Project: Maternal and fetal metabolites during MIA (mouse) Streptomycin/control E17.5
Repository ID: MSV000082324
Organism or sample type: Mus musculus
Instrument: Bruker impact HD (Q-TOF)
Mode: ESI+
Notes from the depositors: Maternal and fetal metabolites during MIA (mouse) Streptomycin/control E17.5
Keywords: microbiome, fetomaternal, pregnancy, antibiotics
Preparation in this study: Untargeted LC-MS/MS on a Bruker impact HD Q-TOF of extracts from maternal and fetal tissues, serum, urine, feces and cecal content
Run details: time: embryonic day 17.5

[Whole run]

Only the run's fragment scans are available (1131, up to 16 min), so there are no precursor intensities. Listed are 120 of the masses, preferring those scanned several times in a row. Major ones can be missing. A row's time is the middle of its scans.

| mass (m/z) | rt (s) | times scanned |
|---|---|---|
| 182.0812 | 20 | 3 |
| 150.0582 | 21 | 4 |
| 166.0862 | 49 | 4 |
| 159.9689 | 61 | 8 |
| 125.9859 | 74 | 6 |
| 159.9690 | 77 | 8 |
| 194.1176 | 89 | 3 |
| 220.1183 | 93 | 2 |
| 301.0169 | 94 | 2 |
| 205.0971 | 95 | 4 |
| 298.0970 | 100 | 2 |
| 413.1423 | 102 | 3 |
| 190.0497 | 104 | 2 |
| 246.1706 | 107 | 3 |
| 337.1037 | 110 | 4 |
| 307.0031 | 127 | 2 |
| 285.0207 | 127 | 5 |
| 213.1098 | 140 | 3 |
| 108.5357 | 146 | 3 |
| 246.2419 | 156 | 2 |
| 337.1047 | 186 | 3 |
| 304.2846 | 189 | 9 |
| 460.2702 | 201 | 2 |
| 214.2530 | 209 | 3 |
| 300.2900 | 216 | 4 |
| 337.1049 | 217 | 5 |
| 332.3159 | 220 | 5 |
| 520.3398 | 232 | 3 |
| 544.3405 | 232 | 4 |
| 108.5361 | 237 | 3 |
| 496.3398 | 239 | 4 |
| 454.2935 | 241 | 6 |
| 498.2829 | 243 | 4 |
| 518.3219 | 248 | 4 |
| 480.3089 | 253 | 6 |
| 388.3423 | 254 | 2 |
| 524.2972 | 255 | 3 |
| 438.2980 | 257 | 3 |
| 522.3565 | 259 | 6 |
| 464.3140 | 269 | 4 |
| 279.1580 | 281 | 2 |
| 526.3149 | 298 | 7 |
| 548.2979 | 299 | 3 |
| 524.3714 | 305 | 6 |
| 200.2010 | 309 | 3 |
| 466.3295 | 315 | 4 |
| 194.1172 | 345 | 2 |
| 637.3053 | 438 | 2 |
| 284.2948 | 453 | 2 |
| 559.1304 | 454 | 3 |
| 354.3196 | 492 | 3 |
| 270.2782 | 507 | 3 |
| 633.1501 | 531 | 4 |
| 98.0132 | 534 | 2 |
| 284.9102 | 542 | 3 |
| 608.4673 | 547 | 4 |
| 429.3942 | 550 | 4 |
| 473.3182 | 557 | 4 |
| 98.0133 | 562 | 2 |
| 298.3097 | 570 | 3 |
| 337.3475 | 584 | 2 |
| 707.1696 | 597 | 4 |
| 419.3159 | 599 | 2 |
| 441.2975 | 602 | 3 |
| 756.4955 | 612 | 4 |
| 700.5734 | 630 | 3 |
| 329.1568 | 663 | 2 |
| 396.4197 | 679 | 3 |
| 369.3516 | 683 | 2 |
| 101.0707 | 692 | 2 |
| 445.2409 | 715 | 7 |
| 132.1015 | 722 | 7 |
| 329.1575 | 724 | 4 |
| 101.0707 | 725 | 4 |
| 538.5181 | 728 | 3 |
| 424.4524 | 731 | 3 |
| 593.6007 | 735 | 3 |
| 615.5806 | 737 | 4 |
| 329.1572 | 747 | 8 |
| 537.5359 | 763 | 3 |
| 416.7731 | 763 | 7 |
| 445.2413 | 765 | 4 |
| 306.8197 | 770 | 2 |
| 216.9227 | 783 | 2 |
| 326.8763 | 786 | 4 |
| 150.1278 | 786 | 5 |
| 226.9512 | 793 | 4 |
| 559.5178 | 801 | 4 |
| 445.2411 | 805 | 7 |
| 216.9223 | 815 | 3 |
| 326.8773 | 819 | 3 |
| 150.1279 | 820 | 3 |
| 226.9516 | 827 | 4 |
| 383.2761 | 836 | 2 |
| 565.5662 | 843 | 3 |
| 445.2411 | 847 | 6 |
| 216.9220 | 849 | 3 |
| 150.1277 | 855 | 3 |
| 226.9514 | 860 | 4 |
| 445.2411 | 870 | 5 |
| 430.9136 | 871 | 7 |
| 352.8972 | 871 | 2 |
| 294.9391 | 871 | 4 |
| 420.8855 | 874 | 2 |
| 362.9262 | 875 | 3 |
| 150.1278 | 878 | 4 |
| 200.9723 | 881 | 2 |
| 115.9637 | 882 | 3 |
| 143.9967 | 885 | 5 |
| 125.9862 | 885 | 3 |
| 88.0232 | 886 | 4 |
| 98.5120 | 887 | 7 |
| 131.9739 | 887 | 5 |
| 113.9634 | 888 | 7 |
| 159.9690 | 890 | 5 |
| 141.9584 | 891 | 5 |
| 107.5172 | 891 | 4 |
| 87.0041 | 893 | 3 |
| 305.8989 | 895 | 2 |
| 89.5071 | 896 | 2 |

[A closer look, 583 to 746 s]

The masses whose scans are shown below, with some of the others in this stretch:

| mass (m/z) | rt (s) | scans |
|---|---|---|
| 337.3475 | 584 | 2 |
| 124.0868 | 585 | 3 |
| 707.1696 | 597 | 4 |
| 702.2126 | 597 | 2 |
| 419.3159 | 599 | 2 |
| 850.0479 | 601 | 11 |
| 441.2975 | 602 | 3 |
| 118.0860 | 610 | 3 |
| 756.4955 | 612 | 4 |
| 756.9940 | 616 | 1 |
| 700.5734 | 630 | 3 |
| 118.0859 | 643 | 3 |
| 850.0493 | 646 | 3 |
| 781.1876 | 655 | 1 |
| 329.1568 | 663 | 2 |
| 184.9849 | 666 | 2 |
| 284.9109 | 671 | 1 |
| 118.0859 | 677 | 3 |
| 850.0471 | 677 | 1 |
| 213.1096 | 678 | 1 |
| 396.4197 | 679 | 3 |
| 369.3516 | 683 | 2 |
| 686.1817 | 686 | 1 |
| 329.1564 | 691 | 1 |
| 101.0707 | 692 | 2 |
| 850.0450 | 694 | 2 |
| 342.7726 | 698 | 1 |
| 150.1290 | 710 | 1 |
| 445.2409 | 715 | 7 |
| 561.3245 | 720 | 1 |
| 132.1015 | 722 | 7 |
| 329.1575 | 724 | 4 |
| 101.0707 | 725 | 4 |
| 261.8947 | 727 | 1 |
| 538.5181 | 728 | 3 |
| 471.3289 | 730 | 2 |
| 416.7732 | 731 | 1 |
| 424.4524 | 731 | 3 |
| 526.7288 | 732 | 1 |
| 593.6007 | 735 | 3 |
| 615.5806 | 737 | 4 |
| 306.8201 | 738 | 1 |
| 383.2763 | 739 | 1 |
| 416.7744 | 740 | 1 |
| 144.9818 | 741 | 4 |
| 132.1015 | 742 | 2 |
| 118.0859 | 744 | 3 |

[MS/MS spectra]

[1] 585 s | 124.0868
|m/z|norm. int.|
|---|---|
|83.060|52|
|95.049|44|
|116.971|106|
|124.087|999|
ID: Ion formula C6H10N3+; adduct and structure open.

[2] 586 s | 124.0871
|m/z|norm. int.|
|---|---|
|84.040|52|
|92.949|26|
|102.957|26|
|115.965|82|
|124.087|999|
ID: Ion formula probably C6H10N3+.

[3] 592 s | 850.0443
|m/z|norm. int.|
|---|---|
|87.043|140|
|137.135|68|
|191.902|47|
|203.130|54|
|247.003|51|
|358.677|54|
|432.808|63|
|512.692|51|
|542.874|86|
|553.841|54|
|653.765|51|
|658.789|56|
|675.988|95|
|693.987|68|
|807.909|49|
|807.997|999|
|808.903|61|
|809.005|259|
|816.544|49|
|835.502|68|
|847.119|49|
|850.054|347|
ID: Neutral losses: C3H6 to 807.997. No formula scored well. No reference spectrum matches.

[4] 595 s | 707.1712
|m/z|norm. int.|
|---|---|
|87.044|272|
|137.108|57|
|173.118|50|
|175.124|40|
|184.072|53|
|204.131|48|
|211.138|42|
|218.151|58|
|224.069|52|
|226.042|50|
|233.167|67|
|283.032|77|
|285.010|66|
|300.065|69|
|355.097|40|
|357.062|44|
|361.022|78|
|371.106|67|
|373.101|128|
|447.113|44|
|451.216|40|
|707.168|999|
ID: No formula scored well. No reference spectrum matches.

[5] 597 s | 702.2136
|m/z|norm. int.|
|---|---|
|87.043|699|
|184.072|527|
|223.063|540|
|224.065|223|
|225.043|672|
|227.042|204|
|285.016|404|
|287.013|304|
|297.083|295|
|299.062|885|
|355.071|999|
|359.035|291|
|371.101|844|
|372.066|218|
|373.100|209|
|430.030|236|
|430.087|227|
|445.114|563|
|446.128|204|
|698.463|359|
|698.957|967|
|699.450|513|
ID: Reads as siloxane background ion. A better scan would help confirm this. Confidence 0.93.

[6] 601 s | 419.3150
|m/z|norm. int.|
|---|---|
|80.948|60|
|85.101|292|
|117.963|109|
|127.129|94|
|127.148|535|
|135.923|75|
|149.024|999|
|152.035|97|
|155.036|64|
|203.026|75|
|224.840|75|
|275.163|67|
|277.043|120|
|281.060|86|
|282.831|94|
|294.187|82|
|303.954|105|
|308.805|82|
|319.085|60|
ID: Ion C26H43O4+, likely [M+H]+ of C26H42O4; structure open. Confidence 0.81. Class: Benzene and substituted derivatives.
Annotated peaks:
  85.101: C6H13+
  127.148: C9H19+
  149.024: C8H5O3+
  275.163: C17H23O3+ (C9H20O lost)
Chance of each structure for C26H42O4 [M+H]+:
  Diisononyl phthalate, CC(C)CCCCCCOC(=O)c1ccccc1C(=O)OCCCCCCC(C)C (0.14)
  Octyl decyl phthalate, CCCCCCCCCCOC(=O)c1ccccc1C(=O)OCCCCCCCC (0.05)
  Bis(3,5,5-trimethylhexyl) phthalate, CC(CCOC(=O)c1ccccc1C(=O)OCCC(C)CC(C)(C)C)CC(C)(C)C (0.04)
  bis(4,5,5-trimethylhexyl) benzene-1,2-dicarboxylate, CC(CCCOC(=O)c1ccccc1C(=O)OCCCC(C)C(C)(C)C)C(C)(C)C (0.04)
  bis(4,6-dimethylheptyl) benzene-1,2-dicarboxylate, CC(C)CC(C)CCCOC(=O)c1ccccc1C(=O)OCCCC(C)CC(C)C (0.04)
  not listed (0.69)

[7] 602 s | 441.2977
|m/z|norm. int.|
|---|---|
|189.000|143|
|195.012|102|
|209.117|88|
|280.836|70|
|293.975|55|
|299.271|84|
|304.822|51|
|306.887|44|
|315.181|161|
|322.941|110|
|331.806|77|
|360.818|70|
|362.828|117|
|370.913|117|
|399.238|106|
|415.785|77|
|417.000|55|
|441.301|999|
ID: Comes out with scan 6, and together they fit one molecule, C26H42O4, as [M+H]+ there and [M+Na]+ here. That would make the ion C26H42NaO4+.

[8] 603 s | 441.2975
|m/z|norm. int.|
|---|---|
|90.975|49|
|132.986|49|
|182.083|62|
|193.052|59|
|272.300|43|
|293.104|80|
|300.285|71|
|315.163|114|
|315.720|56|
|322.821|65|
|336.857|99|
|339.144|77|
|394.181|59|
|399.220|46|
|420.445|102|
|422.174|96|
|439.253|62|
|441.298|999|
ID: Appears at about the same time as scan 6, and together they fit one molecule, C26H42O4, as [M+H]+ there and [M+Na]+ here. The ion is then C26H42NaO4+.

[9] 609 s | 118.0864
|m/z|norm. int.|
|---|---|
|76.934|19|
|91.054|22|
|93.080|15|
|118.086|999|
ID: Ion formula C5H12NO2+; adduct and structure open.

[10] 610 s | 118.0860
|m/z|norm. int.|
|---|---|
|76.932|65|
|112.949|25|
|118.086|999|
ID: Ion formula probably C5H12NO2+.

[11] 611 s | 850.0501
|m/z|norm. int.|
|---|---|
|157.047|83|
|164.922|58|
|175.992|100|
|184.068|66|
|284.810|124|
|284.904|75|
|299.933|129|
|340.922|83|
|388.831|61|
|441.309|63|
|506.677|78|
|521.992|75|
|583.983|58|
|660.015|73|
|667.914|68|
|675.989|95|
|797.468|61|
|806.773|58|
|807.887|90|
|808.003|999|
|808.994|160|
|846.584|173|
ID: Neutral losses: C3H6 to 808.003. No formula scored well. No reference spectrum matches.

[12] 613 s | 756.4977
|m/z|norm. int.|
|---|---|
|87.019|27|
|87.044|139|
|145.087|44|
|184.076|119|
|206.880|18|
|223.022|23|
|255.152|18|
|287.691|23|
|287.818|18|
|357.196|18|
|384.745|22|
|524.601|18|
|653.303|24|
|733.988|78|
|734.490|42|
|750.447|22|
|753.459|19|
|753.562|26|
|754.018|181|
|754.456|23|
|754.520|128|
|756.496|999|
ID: Ion formula probably C44H71NO7P+.

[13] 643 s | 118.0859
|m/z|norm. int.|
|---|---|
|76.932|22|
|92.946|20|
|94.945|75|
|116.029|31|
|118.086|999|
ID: Ion formula probably C5H12NO2+.

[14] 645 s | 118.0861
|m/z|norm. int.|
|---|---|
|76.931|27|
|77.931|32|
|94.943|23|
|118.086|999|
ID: Ion formula probably C5H12NO2+.

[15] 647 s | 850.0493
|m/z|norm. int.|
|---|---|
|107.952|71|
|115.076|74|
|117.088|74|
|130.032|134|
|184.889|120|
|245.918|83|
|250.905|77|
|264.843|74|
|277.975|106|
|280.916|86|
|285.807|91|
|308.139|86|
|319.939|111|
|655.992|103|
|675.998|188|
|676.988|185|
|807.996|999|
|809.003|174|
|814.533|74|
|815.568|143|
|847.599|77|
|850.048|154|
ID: No formula scored well. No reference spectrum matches.

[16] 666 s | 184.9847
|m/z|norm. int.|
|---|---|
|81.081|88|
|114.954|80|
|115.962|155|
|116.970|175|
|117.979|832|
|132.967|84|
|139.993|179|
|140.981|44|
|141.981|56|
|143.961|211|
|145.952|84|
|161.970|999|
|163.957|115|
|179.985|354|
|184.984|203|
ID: Reads as inorganic or metal-containing ion. Confidence 0.80.

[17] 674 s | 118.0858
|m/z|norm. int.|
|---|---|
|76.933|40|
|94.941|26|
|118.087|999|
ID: Ion formula probably C5H12NO2+. A better scan would help confirm this.

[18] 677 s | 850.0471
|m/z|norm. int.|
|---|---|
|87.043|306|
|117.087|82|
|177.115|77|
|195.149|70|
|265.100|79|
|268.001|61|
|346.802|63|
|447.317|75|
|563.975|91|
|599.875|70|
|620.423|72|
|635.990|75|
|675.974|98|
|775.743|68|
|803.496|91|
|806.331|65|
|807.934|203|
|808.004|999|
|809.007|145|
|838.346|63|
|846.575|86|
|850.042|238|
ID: Neutral losses: C3H6 to 808.004. No formula scored well. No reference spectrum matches.

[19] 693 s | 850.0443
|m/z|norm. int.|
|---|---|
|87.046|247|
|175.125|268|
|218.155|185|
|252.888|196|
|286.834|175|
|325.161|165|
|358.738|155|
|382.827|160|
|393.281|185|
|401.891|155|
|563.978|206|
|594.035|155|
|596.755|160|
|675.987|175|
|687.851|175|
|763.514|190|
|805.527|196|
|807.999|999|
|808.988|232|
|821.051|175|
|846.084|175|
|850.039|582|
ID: Neutral losses: C3H6 to 807.999. No formula scored well. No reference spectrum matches.

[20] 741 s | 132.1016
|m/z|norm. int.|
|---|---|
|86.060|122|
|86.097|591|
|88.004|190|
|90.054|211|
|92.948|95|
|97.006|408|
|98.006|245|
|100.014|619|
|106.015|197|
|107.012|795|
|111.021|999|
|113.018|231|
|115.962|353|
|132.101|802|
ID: Ion C6H14NO2+, likely [M+H]+ of C6H13NO2; structure open. Much of the strong signal is not assigned to this ion.

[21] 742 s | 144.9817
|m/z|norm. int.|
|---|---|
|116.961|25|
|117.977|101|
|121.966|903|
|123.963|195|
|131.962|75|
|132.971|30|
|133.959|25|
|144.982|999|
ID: Reads as inorganic or metal-containing ion. Confidence 0.80.

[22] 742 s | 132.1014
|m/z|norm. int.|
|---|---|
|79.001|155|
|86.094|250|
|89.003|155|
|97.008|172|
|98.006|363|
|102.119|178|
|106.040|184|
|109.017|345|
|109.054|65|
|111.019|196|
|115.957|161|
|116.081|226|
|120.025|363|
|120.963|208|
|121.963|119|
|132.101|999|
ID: Ion formula C6H14NO2+; adduct and structure open. A better scan would help confirm this. Much of the strong signal is not assigned to this ion.

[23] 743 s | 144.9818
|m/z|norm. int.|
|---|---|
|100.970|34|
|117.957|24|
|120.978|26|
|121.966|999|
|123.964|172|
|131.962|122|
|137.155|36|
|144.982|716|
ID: Reads as inorganic or metal-containing ion. Confidence 0.80.

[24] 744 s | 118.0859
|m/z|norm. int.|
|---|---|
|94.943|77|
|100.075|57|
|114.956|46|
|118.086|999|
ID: Ion formula C5H12NO2+; adduct and structure open.

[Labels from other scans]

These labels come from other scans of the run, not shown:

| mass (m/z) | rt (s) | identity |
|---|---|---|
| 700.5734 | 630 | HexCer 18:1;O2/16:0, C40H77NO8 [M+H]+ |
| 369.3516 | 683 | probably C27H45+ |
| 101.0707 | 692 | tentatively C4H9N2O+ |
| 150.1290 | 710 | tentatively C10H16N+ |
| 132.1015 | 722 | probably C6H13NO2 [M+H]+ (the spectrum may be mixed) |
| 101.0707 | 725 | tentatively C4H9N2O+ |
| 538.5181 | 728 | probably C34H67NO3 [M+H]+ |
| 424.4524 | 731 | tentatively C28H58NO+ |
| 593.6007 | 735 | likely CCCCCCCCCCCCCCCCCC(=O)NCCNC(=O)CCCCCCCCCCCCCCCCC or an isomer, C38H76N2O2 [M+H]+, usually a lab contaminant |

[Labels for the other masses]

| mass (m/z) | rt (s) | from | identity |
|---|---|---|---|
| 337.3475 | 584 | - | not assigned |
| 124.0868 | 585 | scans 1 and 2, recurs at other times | probably C6H10N3+ (perhaps background, or a peak's tail) |
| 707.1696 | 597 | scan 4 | not assigned |
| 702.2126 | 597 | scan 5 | probably a siloxane background ion |
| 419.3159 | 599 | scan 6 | probably C26H42O4 [M+H]+ |
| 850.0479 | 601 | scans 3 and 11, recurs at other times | not assigned (perhaps background, or a peak's tail) |
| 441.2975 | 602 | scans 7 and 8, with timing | probably [M+Na]+ of the molecule that gives 419.3159 (C26H42O4) |
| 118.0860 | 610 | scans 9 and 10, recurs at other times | probably C5H12NO2+ (perhaps background, or a peak's tail) |
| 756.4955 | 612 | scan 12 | tentatively C44H71NO7P+ |
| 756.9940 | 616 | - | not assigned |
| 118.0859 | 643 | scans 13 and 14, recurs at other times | tentatively C5H12NO2+ (perhaps background, or a peak's tail) |
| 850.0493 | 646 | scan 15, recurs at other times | not assigned (perhaps background, or a peak's tail) |
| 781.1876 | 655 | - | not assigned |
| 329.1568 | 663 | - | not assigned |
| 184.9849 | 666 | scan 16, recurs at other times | probably an inorganic or metal-containing ion (perhaps background, or a peak's tail) |
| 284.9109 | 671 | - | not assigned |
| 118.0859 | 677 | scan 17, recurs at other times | tentatively C5H12NO2+ (perhaps background, or a peak's tail) |
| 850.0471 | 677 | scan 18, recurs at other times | not assigned (perhaps background, or a peak's tail) |
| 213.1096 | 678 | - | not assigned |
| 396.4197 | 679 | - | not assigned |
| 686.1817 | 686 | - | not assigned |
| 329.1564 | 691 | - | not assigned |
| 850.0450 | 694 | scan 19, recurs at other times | not assigned (perhaps background, or a peak's tail) |
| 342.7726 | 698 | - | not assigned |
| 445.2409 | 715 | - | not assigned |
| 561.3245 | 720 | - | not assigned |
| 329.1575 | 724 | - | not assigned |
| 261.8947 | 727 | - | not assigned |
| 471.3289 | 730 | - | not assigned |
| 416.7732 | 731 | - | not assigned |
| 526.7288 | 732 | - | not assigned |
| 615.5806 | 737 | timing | probably [M+Na]+ of the molecule that gives 593.6007 (C38H76N2O2), usually a lab contaminant |
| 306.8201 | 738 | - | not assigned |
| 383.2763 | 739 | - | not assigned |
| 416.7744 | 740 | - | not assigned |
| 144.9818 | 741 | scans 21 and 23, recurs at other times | probably an inorganic or metal-containing ion (perhaps background, or a peak's tail) |
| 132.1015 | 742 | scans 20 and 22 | probably C6H13NO2 [M+H]+ (the spectrum may be mixed) |
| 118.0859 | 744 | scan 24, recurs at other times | probably C5H12NO2+ (perhaps background, or a peak's tail) |

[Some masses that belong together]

- At 599 s, 2 masses probably come from one molecule, C26H42O4: 419.3159 [M+H]+ and 441.2975 [M+Na]+.
- At 735 s, 2 masses probably come from one molecule, likely CCCCCCCCCCCCCCCCCC(=O)NCCNC(=O)CCCCCCCCCCCCCCCCC or an isomer (C38H76N2O2), usually a lab contaminant: 593.6007 [M+H]+ and 615.5806 [M+Na]+.